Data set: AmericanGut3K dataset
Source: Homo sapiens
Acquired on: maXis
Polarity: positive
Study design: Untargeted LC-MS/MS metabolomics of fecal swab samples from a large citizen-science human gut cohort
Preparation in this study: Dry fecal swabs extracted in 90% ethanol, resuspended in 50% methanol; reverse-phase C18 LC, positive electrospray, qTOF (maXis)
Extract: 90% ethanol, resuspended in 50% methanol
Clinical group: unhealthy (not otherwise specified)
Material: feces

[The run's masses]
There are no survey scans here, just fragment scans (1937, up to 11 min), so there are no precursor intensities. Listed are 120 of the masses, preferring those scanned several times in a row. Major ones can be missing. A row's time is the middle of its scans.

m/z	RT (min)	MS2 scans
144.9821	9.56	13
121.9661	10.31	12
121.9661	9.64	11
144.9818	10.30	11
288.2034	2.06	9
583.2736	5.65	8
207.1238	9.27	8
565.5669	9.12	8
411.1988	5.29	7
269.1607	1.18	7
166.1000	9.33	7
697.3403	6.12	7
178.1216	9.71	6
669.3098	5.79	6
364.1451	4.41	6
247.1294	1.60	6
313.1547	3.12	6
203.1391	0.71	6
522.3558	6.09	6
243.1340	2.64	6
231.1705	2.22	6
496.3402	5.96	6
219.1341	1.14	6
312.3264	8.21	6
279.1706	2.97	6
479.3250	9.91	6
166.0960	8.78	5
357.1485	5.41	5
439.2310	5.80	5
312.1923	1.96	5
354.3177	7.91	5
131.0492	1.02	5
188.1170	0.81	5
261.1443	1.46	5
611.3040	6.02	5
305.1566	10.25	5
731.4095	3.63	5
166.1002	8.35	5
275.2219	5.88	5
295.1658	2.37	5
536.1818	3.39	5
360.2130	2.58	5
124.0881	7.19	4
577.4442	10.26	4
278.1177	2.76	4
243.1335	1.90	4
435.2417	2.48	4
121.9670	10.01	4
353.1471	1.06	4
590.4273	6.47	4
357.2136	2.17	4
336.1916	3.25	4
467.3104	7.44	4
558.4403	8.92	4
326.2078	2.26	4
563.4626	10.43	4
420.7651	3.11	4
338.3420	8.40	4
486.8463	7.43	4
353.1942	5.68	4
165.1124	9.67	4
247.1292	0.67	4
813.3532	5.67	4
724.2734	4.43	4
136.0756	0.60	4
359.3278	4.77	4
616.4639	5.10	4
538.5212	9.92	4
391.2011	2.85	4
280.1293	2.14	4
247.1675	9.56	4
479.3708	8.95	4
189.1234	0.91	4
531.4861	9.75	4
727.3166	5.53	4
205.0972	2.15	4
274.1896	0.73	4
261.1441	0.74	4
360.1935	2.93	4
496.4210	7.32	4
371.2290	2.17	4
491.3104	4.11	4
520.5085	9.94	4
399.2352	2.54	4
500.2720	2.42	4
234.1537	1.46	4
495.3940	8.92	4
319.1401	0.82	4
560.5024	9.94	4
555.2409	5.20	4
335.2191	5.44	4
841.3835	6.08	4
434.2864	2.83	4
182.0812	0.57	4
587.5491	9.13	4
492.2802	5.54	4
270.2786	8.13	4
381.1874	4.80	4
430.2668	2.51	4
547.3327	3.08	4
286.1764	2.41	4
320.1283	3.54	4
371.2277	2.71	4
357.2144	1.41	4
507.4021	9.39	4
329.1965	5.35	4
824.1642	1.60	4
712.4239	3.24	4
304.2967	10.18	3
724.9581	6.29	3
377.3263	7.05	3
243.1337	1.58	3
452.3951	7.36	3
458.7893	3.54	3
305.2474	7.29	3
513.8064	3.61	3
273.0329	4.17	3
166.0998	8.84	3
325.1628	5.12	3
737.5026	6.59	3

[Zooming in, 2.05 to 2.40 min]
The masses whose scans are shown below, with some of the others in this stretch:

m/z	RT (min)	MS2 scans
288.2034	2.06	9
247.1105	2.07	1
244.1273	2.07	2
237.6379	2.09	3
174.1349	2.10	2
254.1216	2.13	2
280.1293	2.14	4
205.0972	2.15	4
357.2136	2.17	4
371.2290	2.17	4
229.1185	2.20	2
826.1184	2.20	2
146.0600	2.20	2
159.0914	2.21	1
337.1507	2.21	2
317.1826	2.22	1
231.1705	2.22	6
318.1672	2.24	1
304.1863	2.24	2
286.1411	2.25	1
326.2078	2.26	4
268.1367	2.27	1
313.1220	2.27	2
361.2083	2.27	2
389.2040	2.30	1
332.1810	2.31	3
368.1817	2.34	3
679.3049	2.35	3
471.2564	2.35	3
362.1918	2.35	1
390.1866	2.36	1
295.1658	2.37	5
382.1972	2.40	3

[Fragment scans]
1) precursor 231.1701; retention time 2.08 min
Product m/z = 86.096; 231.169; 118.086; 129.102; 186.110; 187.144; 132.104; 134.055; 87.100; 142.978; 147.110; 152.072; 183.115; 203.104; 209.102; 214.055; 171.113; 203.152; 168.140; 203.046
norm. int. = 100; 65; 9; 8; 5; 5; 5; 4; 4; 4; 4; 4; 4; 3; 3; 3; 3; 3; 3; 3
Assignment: Likely formula C11H22N2O3 ([M+H]+, ion C11H23N2O3+). A better scan would help confirm this.
Annotated peaks:
- m/z 86.096 C5H12N+
- m/z 118.086 C5H12NO2+
- m/z 129.102 C6H13N2O+
- m/z 187.144 C9H19N2O2+ (C2H4O lost)
- m/z 231.169 C11H23N2O3+ precursor

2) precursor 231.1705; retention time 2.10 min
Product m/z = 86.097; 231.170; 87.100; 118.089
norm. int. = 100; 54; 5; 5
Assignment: Likely formula C11H22N2O3 ([M+H]+, ion C11H23N2O3+). A better scan would help confirm this.
Annotated peaks:
- m/z 86.097 C5H12N+
- m/z 231.170 C11H23N2O3+ precursor

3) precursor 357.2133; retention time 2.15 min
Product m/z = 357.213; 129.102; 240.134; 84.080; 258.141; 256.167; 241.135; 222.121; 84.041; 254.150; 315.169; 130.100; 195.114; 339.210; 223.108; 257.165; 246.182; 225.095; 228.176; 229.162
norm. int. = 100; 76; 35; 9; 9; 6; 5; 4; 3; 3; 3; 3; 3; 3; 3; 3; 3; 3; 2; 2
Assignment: Ion formula C16H29N4O5+; adduct and structure open.
Annotated peaks:
- m/z 129.102 C6H13N2O+
- m/z 240.134 C11H18N3O3+
- m/z 357.213 C16H29N4O5+ precursor
Chance of each structure:
- 17% Glu-Lys-Val, CC(C)C(NC(=O)C(CCCCN)NC(=O)C(N)CCC(=O)O)C(=O)O as [M+H-H2O]+
- 11% CC(C)C(NC(=O)C(CCCCN)NC(=O)C1CCC(=O)N1)C(=O)O as [M+H]+ (in silico)
- 72% none of these

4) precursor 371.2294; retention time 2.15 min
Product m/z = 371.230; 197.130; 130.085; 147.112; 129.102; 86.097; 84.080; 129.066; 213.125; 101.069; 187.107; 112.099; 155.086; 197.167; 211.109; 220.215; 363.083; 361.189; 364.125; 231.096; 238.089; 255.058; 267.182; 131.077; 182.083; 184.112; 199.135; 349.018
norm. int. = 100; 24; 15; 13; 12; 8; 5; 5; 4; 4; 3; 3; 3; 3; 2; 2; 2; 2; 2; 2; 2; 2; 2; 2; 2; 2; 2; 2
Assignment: Ion formula C17H31N4O5+; adduct and structure open. A better scan would help confirm this.
Annotated peaks:
- m/z 86.097 C5H12N+
- m/z 129.066 C5H9N2O2+
- m/z 129.102 C6H13N2O+
- m/z 147.112 C6H15N2O2+
- m/z 155.086 C12H11+
- m/z 184.112 C13H14N+
- m/z 187.107 C8H15N2O3+
- m/z 197.130 C10H17N2O2+
- m/z 211.109 C10H15N2O3+
- m/z 213.125 C10H17N2O3+
- m/z 267.182 C13H23N4O2+
- m/z 371.230 C17H31N4O5+ precursor
Chance of each structure:
- 19% Pyroglutamylisoleucyllysine, CCC(C)C(NC(=O)C1CCC(=O)N1)C(=O)NC(CCCCN)C(=O)O as [M+H]+
- 7% PyroGlu-Leu-Lys, CC(C)CC(NC(=O)C1CCC(=O)N1)C(=O)NC(CCCCN)C(=O)O as [M+H]+
- 4% glutamylisoleucyllysine, CCC(C)C(NC(=O)C(N)CCC(=O)O)C(=O)NC(CCCCN)C(=O)O as [M+H-H2O]+
- 4% glutamylleucyllysine, CC(C)CC(NC(=O)C(N)CCC(=O)O)C(=O)NC(CCCCN)C(=O)O as [M+H-H2O]+
- 66% none of these

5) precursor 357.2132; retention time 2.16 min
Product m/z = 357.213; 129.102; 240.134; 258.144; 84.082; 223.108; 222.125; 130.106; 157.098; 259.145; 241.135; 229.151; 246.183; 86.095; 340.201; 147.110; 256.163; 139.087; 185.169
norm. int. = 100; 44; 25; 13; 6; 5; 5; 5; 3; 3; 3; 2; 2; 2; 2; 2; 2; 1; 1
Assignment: Ion formula C16H29N4O5+; adduct and structure open.
Annotated peaks:
- m/z 84.082 C5H10N+
- m/z 129.102 C6H13N2O+
- m/z 157.098 C7H13N2O2+
- m/z 223.108 C11H15N2O3+
- m/z 240.134 C11H18N3O3+
- m/z 258.144 C11H20N3O4+ (C5H9NO lost)
- m/z 357.213 C16H29N4O5+ precursor
Chance of each structure:
- 17% Glu-Lys-Val, CC(C)C(NC(=O)C(CCCCN)NC(=O)C(N)CCC(=O)O)C(=O)O as [M+H-H2O]+
- 11% CC(C)C(NC(=O)C(CCCCN)NC(=O)C1CCC(=O)N1)C(=O)O as [M+H]+ (in silico)
- 72% none of these

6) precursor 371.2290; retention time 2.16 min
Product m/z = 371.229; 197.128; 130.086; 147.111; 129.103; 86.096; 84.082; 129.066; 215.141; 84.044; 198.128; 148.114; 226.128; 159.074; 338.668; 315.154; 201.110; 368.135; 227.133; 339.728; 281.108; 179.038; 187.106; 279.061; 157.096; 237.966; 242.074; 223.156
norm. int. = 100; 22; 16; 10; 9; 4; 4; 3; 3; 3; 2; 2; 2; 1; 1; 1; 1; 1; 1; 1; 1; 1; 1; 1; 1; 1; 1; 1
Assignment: Ion formula C17H31N4O5+; adduct and structure open.
Annotated peaks:
- m/z 84.044 C4H6NO+
- m/z 84.082 C5H10N+
- m/z 86.096 C5H12N+
- m/z 129.066 C5H9N2O2+
- m/z 129.103 C6H13N2O+
- m/z 130.086 C6H12NO2+
- m/z 157.096 C7H13N2O2+
- m/z 197.128 C10H17N2O2+
- m/z 198.128 C14H16N+
- m/z 215.141 C10H19N2O3+
- m/z 223.156 C11H19N4O+
- m/z 371.229 C17H31N4O5+ precursor
Chance of each structure:
- 20% Pyroglutamylisoleucyllysine, CCC(C)C(NC(=O)C1CCC(=O)N1)C(=O)NC(CCCCN)C(=O)O as [M+H]+
- 7% PyroGlu-Leu-Lys, CC(C)CC(NC(=O)C1CCC(=O)N1)C(=O)NC(CCCCN)C(=O)O as [M+H]+
- 4% glutamylisoleucyllysine, CCC(C)C(NC(=O)C(N)CCC(=O)O)C(=O)NC(CCCCN)C(=O)O as [M+H-H2O]+
- 4% glutamylleucyllysine, CC(C)CC(NC(=O)C(N)CCC(=O)O)C(=O)NC(CCCCN)C(=O)O as [M+H-H2O]+
- 65% none of these

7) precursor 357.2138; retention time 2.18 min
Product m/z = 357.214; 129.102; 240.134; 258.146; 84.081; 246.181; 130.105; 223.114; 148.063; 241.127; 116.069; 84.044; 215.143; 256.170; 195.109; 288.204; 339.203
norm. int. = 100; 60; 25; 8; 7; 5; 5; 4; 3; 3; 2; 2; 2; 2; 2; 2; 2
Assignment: Ion formula C16H29N4O5+; adduct and structure open.
Annotated peaks:
- m/z 84.081 C5H10N+
- m/z 129.102 C6H13N2O+
- m/z 240.134 C11H18N3O3+
- m/z 246.181 C11H24N3O3+
- m/z 258.146 C11H20N3O4+ (C5H9NO lost)
- m/z 357.214 C16H29N4O5+ precursor
Chance of each structure:
- 17% Glu-Lys-Val, CC(C)C(NC(=O)C(CCCCN)NC(=O)C(N)CCC(=O)O)C(=O)O as [M+H-H2O]+
- 11% CC(C)C(NC(=O)C(CCCCN)NC(=O)C1CCC(=O)N1)C(=O)O as [M+H]+ (in silico)
- 72% none of these

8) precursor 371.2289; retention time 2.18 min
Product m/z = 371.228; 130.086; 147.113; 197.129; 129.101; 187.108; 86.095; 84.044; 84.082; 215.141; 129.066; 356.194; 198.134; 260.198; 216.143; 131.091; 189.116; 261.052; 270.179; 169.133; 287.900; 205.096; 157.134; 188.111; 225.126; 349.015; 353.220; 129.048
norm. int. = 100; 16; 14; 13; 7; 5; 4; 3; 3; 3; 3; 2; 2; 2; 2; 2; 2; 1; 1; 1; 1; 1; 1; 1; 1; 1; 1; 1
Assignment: Ion formula probably C17H31N4O5+. This spectrum alone may not be enough to confirm it.
Annotated peaks:
- m/z 84.044 C4H6NO+
- m/z 129.066 C5H9N2O2+
- m/z 130.086 C6H12NO2+
- m/z 147.113 C6H15N2O2+
- m/z 157.134 C8H17N2O+
- m/z 169.133 C9H17N2O+
- m/z 187.108 C8H15N2O3+
- m/z 189.116 C12H15NO+•
- m/z 197.129 C10H17N2O2+
- m/z 260.198 C12H26N3O3+
- m/z 353.220 C17H29N4O4+ (H2O lost)
- m/z 371.228 C17H31N4O5+ precursor

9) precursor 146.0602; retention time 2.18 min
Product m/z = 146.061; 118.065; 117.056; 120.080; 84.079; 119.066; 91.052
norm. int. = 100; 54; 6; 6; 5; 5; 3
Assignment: Ion formula C9H8NO+; adduct and structure open. A better scan would help confirm this.
Annotated peaks:
- m/z 118.065 C8H8N+ (CO lost)
- m/z 146.061 C9H8NO+ precursor

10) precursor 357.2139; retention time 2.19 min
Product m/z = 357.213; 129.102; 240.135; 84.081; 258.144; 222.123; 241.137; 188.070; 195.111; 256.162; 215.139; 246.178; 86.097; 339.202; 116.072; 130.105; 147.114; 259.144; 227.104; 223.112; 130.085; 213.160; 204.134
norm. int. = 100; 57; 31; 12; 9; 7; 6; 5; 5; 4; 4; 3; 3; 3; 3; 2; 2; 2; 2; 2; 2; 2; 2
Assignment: Ion formula C16H29N4O5+; adduct and structure open.
Annotated peaks:
- m/z 84.081 C5H10N+
- m/z 86.097 C5H12N+
- m/z 116.072 C5H10NO2+
- m/z 129.102 C6H13N2O+
- m/z 188.070 C11H10NO2+
- m/z 215.139 C10H19N2O3+
- m/z 222.123 C11H16N3O2+
- m/z 240.135 C11H18N3O3+
- m/z 258.144 C11H20N3O4+ (C5H9NO lost)
- m/z 339.202 C16H27N4O4+ (H2O lost)
- m/z 357.213 C16H29N4O5+ precursor
Chance of each structure:
- 17% Glu-Lys-Val, CC(C)C(NC(=O)C(CCCCN)NC(=O)C(N)CCC(=O)O)C(=O)O as [M+H-H2O]+
- 11% CC(C)C(NC(=O)C(CCCCN)NC(=O)C1CCC(=O)N1)C(=O)O as [M+H]+ (in silico)
- 72% none of these

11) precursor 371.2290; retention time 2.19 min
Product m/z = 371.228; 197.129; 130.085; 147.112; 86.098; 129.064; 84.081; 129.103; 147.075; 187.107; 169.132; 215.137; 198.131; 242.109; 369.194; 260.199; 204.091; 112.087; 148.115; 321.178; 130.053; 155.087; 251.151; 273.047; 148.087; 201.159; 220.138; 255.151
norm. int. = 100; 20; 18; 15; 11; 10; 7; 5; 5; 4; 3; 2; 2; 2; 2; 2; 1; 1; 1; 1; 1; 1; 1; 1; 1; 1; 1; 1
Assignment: Ion formula C17H31N4O5+; adduct and structure open.
Annotated peaks:
- m/z 84.081 C5H10N+
- m/z 86.098 C5H12N+
- m/z 112.087 C5H10N3+
- m/z 129.103 C6H13N2O+
- m/z 148.087 C8H10N3+
- m/z 187.107 C8H15N2O3+
- m/z 197.129 C10H17N2O2+
- m/z 201.159 C10H21N2O2+
- m/z 251.151 C12H19N4O2+
- m/z 371.228 C17H31N4O5+ precursor
Chance of each structure:
- 20% Pyroglutamylisoleucyllysine, CCC(C)C(NC(=O)C1CCC(=O)N1)C(=O)NC(CCCCN)C(=O)O as [M+H]+
- 7% PyroGlu-Leu-Lys, CC(C)CC(NC(=O)C1CCC(=O)N1)C(=O)NC(CCCCN)C(=O)O as [M+H]+
- 4% glutamylisoleucyllysine, CCC(C)C(NC(=O)C(N)CCC(=O)O)C(=O)NC(CCCCN)C(=O)O as [M+H-H2O]+
- 4% glutamylleucyllysine, CC(C)CC(NC(=O)C(N)CCC(=O)O)C(=O)NC(CCCCN)C(=O)O as [M+H-H2O]+
- 65% none of these

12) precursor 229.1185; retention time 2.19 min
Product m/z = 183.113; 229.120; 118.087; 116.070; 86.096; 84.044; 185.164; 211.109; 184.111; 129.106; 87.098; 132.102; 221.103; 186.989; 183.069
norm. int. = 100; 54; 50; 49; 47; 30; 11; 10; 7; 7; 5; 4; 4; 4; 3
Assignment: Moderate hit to Pyroglutamylvaline, C(NC(=O)C1CCC(=O)N1)(C(=O)O)C(C)C; C10H16N2O4 as [M+H]+. The formula is firmer than the structure.
Annotated peaks:
- m/z 84.044 C4H6NO+
- m/z 86.096 C5H12N+
- m/z 116.070 C5H10NO2+
- m/z 118.087 C5H12NO2+
- m/z 183.113 C9H15N2O2+ (CH2O2 lost)
- m/z 211.109 C10H15N2O3+ (H2O lost)
- m/z 229.120 C10H17N2O4+ precursor

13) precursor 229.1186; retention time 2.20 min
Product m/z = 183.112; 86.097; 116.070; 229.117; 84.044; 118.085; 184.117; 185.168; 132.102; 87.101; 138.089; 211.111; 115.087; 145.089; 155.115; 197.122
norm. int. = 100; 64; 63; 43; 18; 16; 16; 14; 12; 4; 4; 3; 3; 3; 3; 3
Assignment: Tentatively Pyroglutamylvaline, CC(C)C(NC(=O)C1CCC(=O)N1)C(=O)O or a related isomer (C10H16N2O4, [M+H]+). Likely class: Carboxylic acids and derivatives.
Annotated peaks:
- m/z 84.044 C4H6NO+
- m/z 86.097 C5H12N+
- m/z 116.070 C5H10NO2+
- m/z 132.102 C6H14NO2+ (C4H3NO2 lost)
- m/z 183.112 C9H15N2O2+ (CH2O2 lost)
- m/z 229.117 C10H17N2O4+ precursor

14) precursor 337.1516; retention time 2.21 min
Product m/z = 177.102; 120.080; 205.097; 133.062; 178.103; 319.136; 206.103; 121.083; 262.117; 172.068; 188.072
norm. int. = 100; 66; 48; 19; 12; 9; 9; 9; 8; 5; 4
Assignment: Tentatively NCC(=O)NC(Cc1ccccc1)C(=O)NCC(=O)NCC(=O)O or a related isomer (C15H20N4O5, [M+H]+).
Annotated peaks:
- m/z 120.080 C8H10N+
- m/z 133.062 C4H9N2O3+
- m/z 177.102 C10H13N2O+
- m/z 205.097 C11H13N2O2+

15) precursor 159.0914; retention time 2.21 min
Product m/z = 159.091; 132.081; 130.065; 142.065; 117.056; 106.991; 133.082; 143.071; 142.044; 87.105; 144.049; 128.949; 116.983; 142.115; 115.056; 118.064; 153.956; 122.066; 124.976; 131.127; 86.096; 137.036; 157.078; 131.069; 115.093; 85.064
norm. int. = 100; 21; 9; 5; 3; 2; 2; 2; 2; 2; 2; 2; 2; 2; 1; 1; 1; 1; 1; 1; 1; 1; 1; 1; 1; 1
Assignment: Likely formula C10H10N2 ([M+H]+, ion C10H11N2+). A better scan would help confirm this.
Annotated peaks:
- m/z 130.065 C9H8N+ (CH3N lost)
- m/z 132.081 C9H10N+ (HCN lost)
- m/z 142.065 C10H8N+ (NH3 lost)
- m/z 159.091 C10H11N2+ precursor

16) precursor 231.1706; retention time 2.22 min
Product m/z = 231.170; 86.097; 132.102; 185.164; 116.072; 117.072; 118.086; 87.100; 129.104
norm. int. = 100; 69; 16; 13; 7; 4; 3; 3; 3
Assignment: Likely formula C11H22N2O3 ([M+H]+, ion C11H23N2O3+).
Annotated peaks:
- m/z 86.097 C5H12N+
- m/z 116.072 C5H10NO2+
- m/z 118.086 C5H12NO2+
- m/z 132.102 C6H14NO2+ (C5H9NO lost)
- m/z 185.164 C10H21N2O+ (CH2O2 lost)
- m/z 231.170 C11H23N2O3+ precursor

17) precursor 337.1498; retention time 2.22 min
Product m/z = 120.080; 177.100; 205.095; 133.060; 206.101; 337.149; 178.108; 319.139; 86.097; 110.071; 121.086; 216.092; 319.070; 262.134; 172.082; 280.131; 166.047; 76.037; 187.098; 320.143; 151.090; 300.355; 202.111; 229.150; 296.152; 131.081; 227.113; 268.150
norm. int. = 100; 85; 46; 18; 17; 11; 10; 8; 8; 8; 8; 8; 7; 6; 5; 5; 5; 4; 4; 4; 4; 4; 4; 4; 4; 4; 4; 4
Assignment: Tentatively NCC(=O)NC(Cc1ccccc1)C(=O)NCC(=O)NCC(=O)O or a related isomer (C15H20N4O5, [M+H]+). Likely class: Polypeptides.
Annotated peaks:
- m/z 86.097 C5H12N+
- m/z 110.071 C5H8N3+
- m/z 120.080 C8H10N+
- m/z 133.060 C4H9N2O3+
- m/z 166.047 C3H8N3O5+
- m/z 178.108 C7H16NO4+
- m/z 187.098 C10H11N4+
- m/z 319.139 C15H19N4O4+ (H2O lost)
- m/z 337.149 C15H21N4O5+ precursor

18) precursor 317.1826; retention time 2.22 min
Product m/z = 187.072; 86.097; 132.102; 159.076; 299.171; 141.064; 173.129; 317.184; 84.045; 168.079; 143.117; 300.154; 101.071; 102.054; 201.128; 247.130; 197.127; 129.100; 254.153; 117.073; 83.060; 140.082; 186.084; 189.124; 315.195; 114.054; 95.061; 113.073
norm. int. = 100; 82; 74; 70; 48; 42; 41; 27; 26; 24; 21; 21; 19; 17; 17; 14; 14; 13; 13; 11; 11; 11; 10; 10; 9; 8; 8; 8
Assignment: Tentatively Gln-Gly-Leu, CC(C)CC(NC(=O)CNC(=O)C(N)CCC(N)=O)C(=O)O or a related isomer (C13H24N4O5, [M+H]+).
Annotated peaks:
- m/z 83.060 C4H7N2+
- m/z 84.045 C4H6NO+
- m/z 86.097 C5H12N+
- m/z 95.061 C5H7N2+
- m/z 101.071 C4H9N2O+
- m/z 114.054 C5H8NO2+
- m/z 132.102 C6H14NO2+
- m/z 140.082 C6H10N3O+
- m/z 143.117 C7H15N2O+
- m/z 159.076 C6H11N2O3+
- m/z 168.079 C9H12O3+•
- m/z 173.129 C8H17N2O2+
- m/z 187.072 C7H11N2O4+
- m/z 189.124 C8H17N2O3+
- m/z 247.130 C10H19N2O5+ (C3H6N2 lost)
- m/z 299.171 C13H23N4O4+ (H2O lost)
- m/z 300.154 C13H22N3O5+ (NH3 lost)
- m/z 317.184 C13H25N4O5+ precursor
Chance of each structure for C13H24N4O5 [M+H]+:
- 23% Gln-Gly-Leu, CC(C)CC(NC(=O)CNC(=O)C(N)CCC(N)=O)C(=O)O
- 77% none of these

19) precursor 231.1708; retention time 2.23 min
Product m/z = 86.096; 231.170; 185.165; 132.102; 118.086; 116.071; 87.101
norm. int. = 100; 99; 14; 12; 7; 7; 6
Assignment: Likely formula C11H22N2O3 ([M+H]+, ion C11H23N2O3+).
Annotated peaks:
- m/z 86.096 C5H12N+
- m/z 116.071 C5H10NO2+
- m/z 118.086 C5H12NO2+
- m/z 132.102 C6H14NO2+ (C5H9NO lost)
- m/z 185.165 C10H21N2O+ (CH2O2 lost)
- m/z 231.170 C11H23N2O3+ precursor

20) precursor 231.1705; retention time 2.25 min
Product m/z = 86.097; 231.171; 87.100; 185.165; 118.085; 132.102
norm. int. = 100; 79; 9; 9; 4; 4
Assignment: Likely formula C11H22N2O3 ([M+H]+, ion C11H23N2O3+).
Annotated peaks:
- m/z 86.097 C5H12N+
- m/z 118.085 C5H12NO2+
- m/z 185.165 C10H21N2O+ (CH2O2 lost)
- m/z 231.171 C11H23N2O3+ precursor

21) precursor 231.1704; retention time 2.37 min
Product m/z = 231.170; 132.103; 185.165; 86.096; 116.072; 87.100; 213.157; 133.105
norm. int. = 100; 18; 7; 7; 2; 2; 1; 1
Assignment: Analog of Gly-Ile (CCC(C)C(NC(=O)CN)C(=O)O); mass difference +42.0470, +C3H6. Likely C11H22N2O3, observed as [M+H]+. Treat the relationship as a lead only.
Annotated peaks:
- m/z 86.096 C5H12N+
- m/z 132.103 C6H14NO2+ (C5H9NO lost)
- m/z 185.165 C10H21N2O+ (CH2O2 lost)
- m/z 231.170 C11H23N2O3+ precursor

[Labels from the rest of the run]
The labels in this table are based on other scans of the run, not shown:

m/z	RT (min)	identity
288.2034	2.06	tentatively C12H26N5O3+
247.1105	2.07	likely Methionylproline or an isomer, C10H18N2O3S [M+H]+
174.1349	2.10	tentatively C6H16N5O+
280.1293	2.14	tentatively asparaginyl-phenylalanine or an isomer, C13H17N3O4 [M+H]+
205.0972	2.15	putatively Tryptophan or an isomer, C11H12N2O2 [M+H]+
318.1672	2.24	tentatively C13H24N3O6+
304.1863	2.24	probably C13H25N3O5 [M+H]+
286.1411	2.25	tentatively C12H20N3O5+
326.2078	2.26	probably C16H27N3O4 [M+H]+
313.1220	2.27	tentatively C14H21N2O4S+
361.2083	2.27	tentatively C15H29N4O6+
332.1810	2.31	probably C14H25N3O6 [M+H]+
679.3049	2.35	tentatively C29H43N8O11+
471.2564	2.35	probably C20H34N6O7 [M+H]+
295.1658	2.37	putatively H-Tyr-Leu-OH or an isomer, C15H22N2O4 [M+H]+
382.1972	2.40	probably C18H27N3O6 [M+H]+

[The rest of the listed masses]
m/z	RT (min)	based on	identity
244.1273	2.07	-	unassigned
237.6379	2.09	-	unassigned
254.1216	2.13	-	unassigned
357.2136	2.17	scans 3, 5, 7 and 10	C16H29N4O5+
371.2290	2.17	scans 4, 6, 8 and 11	probably C17H31N4O5+
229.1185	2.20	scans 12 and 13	tentatively Pyroglutamylvaline or an isomer, C10H16N2O4 [M+H]+
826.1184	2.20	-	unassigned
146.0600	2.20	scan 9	probably C9H8NO+
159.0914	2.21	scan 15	probably C10H10N2 [M+H]+
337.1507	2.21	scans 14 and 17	tentatively NCC(=O)NC(Cc1ccccc1)C(=O)NCC(=O)NCC(=O)O or an isomer, C15H20N4O5 [M+H]+
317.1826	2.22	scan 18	tentatively Gln-Gly-Leu or an isomer, C13H24N4O5 [M+H]+
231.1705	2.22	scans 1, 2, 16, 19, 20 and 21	probably C11H22N2O3 [M+H]+
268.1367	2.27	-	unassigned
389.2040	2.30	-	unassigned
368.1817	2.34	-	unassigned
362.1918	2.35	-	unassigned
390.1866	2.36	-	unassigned